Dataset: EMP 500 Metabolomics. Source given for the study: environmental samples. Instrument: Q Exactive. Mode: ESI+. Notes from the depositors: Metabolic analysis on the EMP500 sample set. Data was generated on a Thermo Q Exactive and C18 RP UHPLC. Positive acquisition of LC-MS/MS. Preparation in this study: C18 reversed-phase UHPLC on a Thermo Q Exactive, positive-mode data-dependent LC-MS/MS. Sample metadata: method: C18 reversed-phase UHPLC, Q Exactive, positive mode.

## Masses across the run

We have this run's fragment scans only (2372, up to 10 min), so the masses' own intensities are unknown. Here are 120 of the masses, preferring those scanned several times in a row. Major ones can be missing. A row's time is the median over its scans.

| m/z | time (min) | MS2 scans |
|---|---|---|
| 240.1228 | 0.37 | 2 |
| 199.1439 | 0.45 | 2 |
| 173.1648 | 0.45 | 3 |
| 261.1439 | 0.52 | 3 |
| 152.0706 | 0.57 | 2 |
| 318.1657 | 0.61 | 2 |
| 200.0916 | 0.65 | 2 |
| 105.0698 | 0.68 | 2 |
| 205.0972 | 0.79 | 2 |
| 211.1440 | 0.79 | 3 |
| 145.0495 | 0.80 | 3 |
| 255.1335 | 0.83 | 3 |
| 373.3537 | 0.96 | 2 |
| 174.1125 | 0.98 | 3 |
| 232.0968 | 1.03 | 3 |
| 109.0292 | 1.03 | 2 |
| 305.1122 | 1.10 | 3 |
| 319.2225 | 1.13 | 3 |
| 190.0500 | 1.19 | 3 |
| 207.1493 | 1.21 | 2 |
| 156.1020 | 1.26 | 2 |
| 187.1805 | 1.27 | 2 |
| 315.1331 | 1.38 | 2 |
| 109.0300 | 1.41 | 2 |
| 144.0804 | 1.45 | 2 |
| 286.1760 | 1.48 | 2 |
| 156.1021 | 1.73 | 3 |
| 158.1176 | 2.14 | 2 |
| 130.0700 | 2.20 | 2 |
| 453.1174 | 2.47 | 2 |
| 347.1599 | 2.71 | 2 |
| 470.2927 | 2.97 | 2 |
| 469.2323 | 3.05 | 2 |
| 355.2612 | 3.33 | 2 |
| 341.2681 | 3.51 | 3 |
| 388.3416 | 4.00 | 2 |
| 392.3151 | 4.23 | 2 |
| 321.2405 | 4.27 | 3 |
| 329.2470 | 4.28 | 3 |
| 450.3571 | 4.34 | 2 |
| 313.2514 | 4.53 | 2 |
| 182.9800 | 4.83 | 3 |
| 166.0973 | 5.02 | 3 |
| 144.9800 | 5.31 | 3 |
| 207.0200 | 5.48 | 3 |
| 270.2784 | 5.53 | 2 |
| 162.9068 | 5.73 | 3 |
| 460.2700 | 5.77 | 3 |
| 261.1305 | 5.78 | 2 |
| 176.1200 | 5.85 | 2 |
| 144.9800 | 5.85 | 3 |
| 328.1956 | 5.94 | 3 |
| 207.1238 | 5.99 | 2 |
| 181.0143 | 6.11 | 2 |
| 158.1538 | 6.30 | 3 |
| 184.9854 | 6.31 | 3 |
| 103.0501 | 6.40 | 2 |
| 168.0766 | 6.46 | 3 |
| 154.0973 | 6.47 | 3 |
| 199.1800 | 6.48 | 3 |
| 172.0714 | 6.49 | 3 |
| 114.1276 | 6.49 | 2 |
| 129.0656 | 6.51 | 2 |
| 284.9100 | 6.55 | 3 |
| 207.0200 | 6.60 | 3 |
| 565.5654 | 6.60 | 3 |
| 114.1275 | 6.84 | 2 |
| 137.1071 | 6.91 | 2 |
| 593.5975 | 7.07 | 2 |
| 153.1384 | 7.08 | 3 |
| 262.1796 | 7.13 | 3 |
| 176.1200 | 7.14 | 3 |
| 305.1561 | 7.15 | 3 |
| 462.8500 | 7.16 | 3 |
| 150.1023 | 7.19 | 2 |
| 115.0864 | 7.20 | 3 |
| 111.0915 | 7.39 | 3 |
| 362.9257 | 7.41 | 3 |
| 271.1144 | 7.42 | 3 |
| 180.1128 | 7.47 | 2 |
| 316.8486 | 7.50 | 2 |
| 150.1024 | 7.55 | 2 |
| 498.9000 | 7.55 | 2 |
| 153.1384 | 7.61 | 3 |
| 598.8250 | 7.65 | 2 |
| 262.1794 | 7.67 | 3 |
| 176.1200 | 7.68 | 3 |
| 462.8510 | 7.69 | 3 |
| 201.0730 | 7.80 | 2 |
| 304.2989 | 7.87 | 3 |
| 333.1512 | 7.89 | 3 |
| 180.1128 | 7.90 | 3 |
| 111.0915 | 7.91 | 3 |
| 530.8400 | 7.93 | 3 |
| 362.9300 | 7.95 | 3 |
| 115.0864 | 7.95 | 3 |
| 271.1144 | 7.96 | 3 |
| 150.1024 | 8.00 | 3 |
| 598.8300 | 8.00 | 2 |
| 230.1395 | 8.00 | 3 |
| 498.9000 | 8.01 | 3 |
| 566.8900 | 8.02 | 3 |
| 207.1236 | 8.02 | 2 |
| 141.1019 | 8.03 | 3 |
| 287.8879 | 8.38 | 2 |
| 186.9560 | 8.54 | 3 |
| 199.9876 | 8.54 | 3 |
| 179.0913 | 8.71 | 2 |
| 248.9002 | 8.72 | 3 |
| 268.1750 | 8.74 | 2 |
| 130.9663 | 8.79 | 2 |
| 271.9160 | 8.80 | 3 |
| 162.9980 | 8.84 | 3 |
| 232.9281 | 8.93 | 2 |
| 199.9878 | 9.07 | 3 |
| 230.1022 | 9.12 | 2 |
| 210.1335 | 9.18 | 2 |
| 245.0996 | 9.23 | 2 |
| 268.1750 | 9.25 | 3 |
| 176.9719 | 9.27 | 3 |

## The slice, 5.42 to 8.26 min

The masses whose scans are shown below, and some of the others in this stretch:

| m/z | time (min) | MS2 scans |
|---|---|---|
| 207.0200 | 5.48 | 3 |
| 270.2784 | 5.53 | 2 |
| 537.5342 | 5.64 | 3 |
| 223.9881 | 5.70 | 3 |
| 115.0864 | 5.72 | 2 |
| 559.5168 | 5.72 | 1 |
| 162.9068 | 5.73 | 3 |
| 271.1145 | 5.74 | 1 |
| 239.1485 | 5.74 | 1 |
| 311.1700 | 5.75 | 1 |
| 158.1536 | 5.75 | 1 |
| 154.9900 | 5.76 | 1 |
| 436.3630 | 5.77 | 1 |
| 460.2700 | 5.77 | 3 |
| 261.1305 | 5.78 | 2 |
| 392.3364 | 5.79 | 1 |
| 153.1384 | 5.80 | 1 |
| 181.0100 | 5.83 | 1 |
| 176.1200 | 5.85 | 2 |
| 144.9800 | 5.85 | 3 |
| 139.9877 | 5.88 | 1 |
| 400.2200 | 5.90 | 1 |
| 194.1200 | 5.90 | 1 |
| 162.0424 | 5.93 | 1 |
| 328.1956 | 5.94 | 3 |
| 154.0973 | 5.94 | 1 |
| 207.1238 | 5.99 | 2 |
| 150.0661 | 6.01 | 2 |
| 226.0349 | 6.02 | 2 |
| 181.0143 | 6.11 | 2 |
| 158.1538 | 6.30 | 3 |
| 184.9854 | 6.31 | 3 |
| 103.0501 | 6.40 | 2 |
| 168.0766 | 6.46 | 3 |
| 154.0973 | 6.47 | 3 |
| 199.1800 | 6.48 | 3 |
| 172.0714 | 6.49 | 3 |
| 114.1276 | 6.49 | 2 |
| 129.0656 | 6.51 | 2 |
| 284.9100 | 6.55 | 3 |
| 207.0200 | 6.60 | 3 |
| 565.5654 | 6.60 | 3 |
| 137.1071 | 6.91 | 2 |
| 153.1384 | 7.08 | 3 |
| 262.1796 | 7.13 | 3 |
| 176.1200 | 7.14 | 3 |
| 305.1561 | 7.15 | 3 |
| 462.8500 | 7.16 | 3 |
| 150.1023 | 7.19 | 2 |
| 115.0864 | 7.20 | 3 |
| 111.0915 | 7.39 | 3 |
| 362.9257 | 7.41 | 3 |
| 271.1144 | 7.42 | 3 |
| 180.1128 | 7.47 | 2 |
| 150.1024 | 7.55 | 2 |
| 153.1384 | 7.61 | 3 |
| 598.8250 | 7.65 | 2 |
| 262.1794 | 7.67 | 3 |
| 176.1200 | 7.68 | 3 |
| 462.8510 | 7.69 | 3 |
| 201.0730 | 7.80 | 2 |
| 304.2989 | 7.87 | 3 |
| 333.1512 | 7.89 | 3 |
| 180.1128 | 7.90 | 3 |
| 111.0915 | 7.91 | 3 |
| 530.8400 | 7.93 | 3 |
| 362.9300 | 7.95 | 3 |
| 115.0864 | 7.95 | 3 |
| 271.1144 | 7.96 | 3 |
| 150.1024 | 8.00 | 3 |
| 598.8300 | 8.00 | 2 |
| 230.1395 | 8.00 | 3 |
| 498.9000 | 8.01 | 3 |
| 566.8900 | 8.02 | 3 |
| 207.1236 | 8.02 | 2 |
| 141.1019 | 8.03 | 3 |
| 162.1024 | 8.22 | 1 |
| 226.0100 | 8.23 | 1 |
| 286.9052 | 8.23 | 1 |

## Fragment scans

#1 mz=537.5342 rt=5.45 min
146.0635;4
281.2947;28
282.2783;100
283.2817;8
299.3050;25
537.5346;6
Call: [M+H]+ of C34H68N2O2; a weak lead is N-[2-(hexadecanoylamino)ethyl]hexadecanamide, CCCCCCCCCCCCCCCC(=O)NCCNC(=O)CCCCCCCCCCCCCCC or something close to it. Confidence 0.68.
Annotated peaks: 537.5346 = C34H69N2O2+ (precursor); 299.3050 = C18H39N2O+; 282.2783 = C18H36NO+; 281.2947 = C18H37N2+

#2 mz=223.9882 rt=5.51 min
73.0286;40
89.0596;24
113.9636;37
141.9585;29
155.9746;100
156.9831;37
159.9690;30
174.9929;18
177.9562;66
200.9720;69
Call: Likely inorganic or metal-containing ion. Confidence 0.80.

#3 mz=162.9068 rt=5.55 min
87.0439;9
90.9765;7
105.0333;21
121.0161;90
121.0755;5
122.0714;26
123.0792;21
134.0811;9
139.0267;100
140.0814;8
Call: Not annotated.

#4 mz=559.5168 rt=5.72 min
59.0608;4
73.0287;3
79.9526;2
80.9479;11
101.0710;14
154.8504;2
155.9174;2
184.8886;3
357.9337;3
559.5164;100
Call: The ion is C34H68N2NaO2+. Another ion of the same compound would help confirm this.

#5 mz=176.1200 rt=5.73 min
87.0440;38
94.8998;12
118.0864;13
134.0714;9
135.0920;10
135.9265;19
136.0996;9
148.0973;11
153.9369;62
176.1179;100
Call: Unassigned.

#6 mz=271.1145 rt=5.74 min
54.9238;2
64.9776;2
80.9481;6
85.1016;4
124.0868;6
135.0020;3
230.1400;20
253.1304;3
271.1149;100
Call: Likely inorganic or metal-containing ion. This scan alone may not settle the call. Confidence 0.76.

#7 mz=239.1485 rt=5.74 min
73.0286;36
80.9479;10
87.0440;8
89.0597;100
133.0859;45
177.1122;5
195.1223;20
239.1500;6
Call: [M+H]+ of C10H22O6, probably pentaethylene glycol, OCCOCCOCCOCCOCCO. Confidence 0.88.
Chance of each structure for C10H22O6 [M+H]+: pentaethylene glycol, OCCOCCOCCOCCOCCO (88%); something else (12%)
Annotated peaks: 239.1500 = C10H23O6+ (precursor); 195.1223 = C8H19O5+ loss of C2H4O; 177.1122 = C8H17O4+ (piece *CCOCCOCCOCCO); 133.0859 = C6H13O3+ (piece *CCOCCOCCO); 89.0597 = C4H9O2+ (piece *CCOCCO); 87.0440 = C4H7O2+; 73.0286 = C3H5O2+

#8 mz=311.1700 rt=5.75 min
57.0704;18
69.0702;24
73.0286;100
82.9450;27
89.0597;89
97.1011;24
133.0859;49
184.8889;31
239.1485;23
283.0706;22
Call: [M+H]+ of C13H26O8; best candidate, uncertain: O=COCCOCCOCCOCCOCCOCCO. Confidence 0.59.
Chance of each structure for C13H26O8 [M+H]+: O=COCCOCCOCCOCCOCCOCCO (59%); O=C(O)CCOCCOCCOCCOCCOCCO (4%); something else (37%)
Annotated peaks: 239.1485 = C10H23O6+ loss of C3H4O2; 133.0859 = C6H13O3+; 97.1011 = C7H13+; 89.0597 = C4H9O2+; 73.0286 = C3H5O2+; 69.0702 = C5H9+; 57.0704 = C4H9+

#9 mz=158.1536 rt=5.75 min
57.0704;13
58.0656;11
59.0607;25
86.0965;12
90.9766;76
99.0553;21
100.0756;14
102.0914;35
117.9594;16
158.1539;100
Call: Best ion formula, uncertain: C9H20NO+.

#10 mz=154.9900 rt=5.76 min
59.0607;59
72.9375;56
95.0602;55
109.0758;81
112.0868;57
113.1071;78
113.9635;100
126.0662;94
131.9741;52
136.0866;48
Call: Likely iron adduct ion: FeC4H7N2O+. Confidence 0.93.

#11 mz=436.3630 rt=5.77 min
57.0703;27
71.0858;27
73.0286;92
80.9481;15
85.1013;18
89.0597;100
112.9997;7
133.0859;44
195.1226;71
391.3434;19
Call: Ion C23H50NO6+, likely [M+NH4]+ of C23H46O6; structure open. Confidence 0.90.
Chance of each structure for C23H46O6 [M+NH4]+: CCCCCCCCCCCCCCOCCOCCOCCOCCOC=O (in silico) (21%); something else (79%)
Annotated peaks: 391.3434 = C22H47O5+ loss of CH3NO; 195.1226 = C8H19O5+; 85.1013 = C6H13+; 73.0286 = C3H5O2+; 71.0858 = C5H11+; 57.0703 = C4H9+

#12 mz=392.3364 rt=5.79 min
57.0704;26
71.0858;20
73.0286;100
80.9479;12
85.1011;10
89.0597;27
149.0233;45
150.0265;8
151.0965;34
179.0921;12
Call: Ion C21H46NO5+, likely [M+NH4]+ of C21H42O5; structure open. Confidence 0.78.
Chance of each structure for C21H42O5 [M+NH4]+: CCCCCCCCCCCCCCOCCOCCOCCOC=O (in silico) (19%); something else (81%)
Annotated peaks: 179.0921 = C7H15O5+; 151.0965 = C6H15O4+; 85.1011 = C6H13+; 73.0286 = C3H5O2+; 71.0858 = C5H11+; 57.0704 = C4H9+

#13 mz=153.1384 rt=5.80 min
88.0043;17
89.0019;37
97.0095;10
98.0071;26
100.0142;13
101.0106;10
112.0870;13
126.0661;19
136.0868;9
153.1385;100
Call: Best ion formula, uncertain: C9H17N2+. This scan alone may not settle the call.

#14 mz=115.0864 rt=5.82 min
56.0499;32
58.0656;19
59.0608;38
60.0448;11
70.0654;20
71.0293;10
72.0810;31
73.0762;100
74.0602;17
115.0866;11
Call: Ion C5H11N2O+, likely [M+H]+ of C5H10N2O; structure open. Confidence 0.89.
Chance of each structure for C5H10N2O [M+H]+: N-(1-aminopropylidene)acetamide, CCC(N)=NC(C)=O (6%); N-ethanimidoyl-N-methylacetamide, CC(=N)N(C)C(C)=O (5%); something else (89%)
Annotated peaks: 115.0866 = C5H11N2O+ (precursor); 74.0602 = C3H8NO+ loss of C2H3N; 73.0762 = C3H9N2+ loss of C2H2O; 72.0810 = C4H10N+ loss of HNCO; 70.0654 = C4H8N+ loss of CH3NO; 60.0448 = C2H6NO+ loss of C3H5N; 59.0608 = C2H7N2+ loss of C3H4O; 58.0656 = C3H8N+ loss of C2H3NO; 56.0499 = C3H6N+ loss of C2H5NO

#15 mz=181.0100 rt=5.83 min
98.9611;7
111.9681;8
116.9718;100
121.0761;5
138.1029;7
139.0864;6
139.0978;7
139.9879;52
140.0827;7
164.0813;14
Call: Likely inorganic or metal-containing ion. This scan alone may not settle the call. Confidence 0.78.

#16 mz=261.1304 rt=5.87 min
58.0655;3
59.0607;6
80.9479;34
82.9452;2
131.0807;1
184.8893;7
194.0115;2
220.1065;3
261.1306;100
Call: The ion is C10H22NaO6+. Another ion of the same compound would help confirm this.

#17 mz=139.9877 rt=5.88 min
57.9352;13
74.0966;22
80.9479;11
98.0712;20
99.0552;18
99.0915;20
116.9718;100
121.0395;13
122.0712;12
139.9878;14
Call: Likely nickel adduct ion: NiC4H6N2+. Confidence 0.60.

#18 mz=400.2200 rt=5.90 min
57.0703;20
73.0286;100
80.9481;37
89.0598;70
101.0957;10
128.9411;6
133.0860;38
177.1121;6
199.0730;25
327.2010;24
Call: Fragments with one fitting formula: 89.0598 C4H9O2+, 73.0286 C3H5O2+, 57.0703 C4H9+. Possible markers: 89.0598 (polyethylene glycol unit).

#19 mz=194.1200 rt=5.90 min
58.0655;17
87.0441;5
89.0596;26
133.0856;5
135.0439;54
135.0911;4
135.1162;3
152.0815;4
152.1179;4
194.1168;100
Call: Ion C11H16NO2+, likely [M+H]+ of C11H15NO2; structure open. Confidence 0.89.
Annotated peaks: 194.1168 = C11H16NO2+ (precursor); 135.1162 = C10H15+ loss of CHNO2; 135.0439 = C8H7O2+ loss of C3H9N; 87.0441 = C4H7O2+; 58.0655 = C3H8N+

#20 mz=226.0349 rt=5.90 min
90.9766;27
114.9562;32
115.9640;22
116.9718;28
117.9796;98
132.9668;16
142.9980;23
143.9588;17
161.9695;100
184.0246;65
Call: Likely inorganic or metal-containing ion. This scan alone may not settle the call. Confidence 0.78.

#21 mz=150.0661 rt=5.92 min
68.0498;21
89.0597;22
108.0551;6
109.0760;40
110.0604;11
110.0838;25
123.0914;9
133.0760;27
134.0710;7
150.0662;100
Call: Best ion formula, uncertain: C7H8N3O+.

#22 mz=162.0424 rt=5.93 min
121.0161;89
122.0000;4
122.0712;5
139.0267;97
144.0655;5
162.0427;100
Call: Likely calcium adduct ion: CaC2H10N4O2+. Confidence 0.67.

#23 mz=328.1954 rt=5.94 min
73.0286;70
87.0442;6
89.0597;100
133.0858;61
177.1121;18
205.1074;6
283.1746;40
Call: [M+NH4]+ of C13H26O8, probably O=COCCOCCOCCOCCOCCOCCO. Confidence 0.75. Likely class: Carboxylic acids and derivatives.
Chance of each structure for C13H26O8 [M+NH4]+: O=COCCOCCOCCOCCOCCOCCO (75%); something else (25%)
Annotated peaks: 283.1746 = C12H27O7+ loss of CH3NO; 177.1121 = C8H17O4+ (piece *CCOCCOCCOCCO); 133.0858 = C6H13O3+ (piece *CCOCCOCCO); 89.0597 = C4H9O2+ (piece *CCOCCO); 87.0442 = C4H7O2+; 73.0286 = C3H5O2+

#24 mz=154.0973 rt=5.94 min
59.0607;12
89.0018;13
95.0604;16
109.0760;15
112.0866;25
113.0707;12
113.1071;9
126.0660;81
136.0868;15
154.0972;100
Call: Ion C7H12N3O+, likely [M+H]+ of C7H11N3O; structure open. Confidence 0.85.
Chance of each structure for C7H11N3O [M+H]+: N-Acetylhistamine, CC(=O)NCCc1c[nH]cn1 (24%); something else (76%)
Annotated peaks: 154.0972 = C7H12N3O+ (precursor); 136.0868 = C7H10N3+ loss of H2O; 126.0660 = C5H8N3O+ loss of C2H4; 113.0707 = C5H9N2O+ loss of C2H3N; 112.0866 = C5H10N3+ loss of C2H2O; 109.0760 = C6H9N2+ loss of CH3NO; 95.0604 = C5H7N2+ loss of C2H5NO; 59.0607 = C2H7N2+ loss of C5H5NO

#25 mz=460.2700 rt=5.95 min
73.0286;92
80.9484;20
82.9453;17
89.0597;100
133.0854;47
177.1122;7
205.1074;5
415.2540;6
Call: Candidate ion formulas, none certain: C26H38NO6+, score 0.28. Fragments with one fitting formula: 89.0597 C4H9O2+, 73.0286 C3H5O2+. Possible markers: 89.0597 (polyethylene glycol unit).

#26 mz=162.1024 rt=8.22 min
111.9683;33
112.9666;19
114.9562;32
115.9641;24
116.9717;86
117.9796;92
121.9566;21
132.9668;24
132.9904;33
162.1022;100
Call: Best ion formula, uncertain: C9H12N3+. This scan alone may not settle the call. Much of the strong signal is not assigned to this ion.

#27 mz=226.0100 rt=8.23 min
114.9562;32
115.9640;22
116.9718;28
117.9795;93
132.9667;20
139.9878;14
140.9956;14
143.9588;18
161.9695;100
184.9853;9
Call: Likely inorganic or metal-containing ion. Confidence 0.80.

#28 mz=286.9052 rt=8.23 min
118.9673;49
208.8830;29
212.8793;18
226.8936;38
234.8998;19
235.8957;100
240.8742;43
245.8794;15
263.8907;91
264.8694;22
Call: Likely inorganic or metal-containing ion. Confidence 0.80.

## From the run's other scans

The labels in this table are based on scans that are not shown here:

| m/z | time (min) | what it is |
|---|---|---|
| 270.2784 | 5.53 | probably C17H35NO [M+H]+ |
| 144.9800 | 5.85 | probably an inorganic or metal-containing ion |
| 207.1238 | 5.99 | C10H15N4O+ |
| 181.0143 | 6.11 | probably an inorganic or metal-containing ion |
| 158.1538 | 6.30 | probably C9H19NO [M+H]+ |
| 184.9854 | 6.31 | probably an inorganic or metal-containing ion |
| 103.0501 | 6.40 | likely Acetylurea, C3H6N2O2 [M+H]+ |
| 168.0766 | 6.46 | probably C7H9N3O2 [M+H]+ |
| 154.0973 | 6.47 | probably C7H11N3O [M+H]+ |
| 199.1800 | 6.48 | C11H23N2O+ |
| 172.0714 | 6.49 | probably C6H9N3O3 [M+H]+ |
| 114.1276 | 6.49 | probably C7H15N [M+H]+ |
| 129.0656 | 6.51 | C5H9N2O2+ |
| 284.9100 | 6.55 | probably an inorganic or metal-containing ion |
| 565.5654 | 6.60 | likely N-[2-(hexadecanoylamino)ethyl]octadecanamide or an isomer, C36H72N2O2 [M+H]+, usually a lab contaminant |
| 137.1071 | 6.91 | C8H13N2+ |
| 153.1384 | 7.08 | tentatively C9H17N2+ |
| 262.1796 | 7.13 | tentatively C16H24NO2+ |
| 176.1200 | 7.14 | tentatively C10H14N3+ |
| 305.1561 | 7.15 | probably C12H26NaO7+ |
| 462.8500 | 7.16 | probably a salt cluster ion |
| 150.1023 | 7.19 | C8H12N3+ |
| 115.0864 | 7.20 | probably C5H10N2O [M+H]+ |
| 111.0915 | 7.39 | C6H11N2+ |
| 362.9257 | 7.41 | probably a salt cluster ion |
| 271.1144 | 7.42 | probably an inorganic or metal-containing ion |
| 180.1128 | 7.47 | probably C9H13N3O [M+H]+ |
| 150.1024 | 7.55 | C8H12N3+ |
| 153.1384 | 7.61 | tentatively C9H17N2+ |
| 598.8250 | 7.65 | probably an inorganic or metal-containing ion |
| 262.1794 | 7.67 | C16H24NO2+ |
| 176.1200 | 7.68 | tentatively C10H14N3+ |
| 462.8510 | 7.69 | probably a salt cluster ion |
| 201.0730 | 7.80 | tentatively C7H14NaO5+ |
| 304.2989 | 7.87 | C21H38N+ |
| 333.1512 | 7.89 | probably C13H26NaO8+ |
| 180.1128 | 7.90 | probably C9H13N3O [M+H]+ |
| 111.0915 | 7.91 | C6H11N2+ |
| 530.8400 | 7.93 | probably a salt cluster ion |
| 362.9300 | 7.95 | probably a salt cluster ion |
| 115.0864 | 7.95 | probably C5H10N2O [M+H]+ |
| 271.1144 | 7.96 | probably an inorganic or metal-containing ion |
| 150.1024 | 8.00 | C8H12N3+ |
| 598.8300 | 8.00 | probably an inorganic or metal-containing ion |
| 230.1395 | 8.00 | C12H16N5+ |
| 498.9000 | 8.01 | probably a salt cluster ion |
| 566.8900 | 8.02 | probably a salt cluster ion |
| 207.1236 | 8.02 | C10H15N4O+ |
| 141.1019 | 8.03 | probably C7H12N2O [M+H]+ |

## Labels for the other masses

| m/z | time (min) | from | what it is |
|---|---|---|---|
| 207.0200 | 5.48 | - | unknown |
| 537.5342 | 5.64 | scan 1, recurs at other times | tentatively N-[2-(hexadecanoylamino)ethyl]hexadecanamide or an isomer, C34H68N2O2 [M+H]+, usually a lab contaminant (perhaps background, or a peak's tail) |
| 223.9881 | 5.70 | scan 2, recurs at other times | probably an inorganic or metal-containing ion (perhaps background, or a peak's tail) |
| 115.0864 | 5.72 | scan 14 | probably C5H10N2O [M+H]+ |
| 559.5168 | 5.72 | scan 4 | probably C34H68N2NaO2+ |
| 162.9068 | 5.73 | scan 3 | unknown |
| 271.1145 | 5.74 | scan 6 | probably an inorganic or metal-containing ion |
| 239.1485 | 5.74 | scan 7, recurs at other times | likely pentaethylene glycol, C10H22O6 [M+H]+, usually a lab contaminant (perhaps background, or a peak's tail) |
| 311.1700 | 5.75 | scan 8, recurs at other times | tentatively O=COCCOCCOCCOCCOCCOCCO, C13H26O8 [M+H]+, usually a lab contaminant (perhaps background, or a peak's tail) |
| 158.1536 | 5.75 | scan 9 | tentatively C9H20NO+ |
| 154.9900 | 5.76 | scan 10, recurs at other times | probably an iron adduct ion (perhaps background, or a peak's tail) |
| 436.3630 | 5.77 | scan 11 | probably C23H46O6 [M+NH4]+ |
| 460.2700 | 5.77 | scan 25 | unknown |
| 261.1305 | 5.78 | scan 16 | probably C10H22NaO6+ |
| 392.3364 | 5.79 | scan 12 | probably C21H42O5 [M+NH4]+ |
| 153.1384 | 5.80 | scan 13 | tentatively C9H17N2+ |
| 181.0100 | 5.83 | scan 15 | probably an inorganic or metal-containing ion |
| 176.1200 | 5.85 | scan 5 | unknown |
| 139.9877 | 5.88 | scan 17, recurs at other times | probably a nickel adduct ion (perhaps background, or a peak's tail) |
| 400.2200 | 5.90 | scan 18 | unknown |
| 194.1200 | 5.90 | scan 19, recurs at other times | probably C11H15NO2 [M+H]+ (perhaps background, or a peak's tail) |
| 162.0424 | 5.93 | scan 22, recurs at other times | probably a calcium adduct ion (perhaps background, or a peak's tail) |
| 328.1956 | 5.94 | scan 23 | likely O=COCCOCCOCCOCCOCCOCCO, C13H26O8 [M+NH4]+, usually a lab contaminant |
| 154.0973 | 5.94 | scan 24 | probably C7H11N3O [M+H]+ |
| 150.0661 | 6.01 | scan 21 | tentatively C7H8N3O+ |
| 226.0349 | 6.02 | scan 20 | probably an inorganic or metal-containing ion |
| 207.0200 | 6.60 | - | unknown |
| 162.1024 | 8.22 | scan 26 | tentatively C9H12N3+ (the spectrum may be mixed) |
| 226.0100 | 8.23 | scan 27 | probably an inorganic or metal-containing ion |
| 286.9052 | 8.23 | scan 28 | probably an inorganic or metal-containing ion |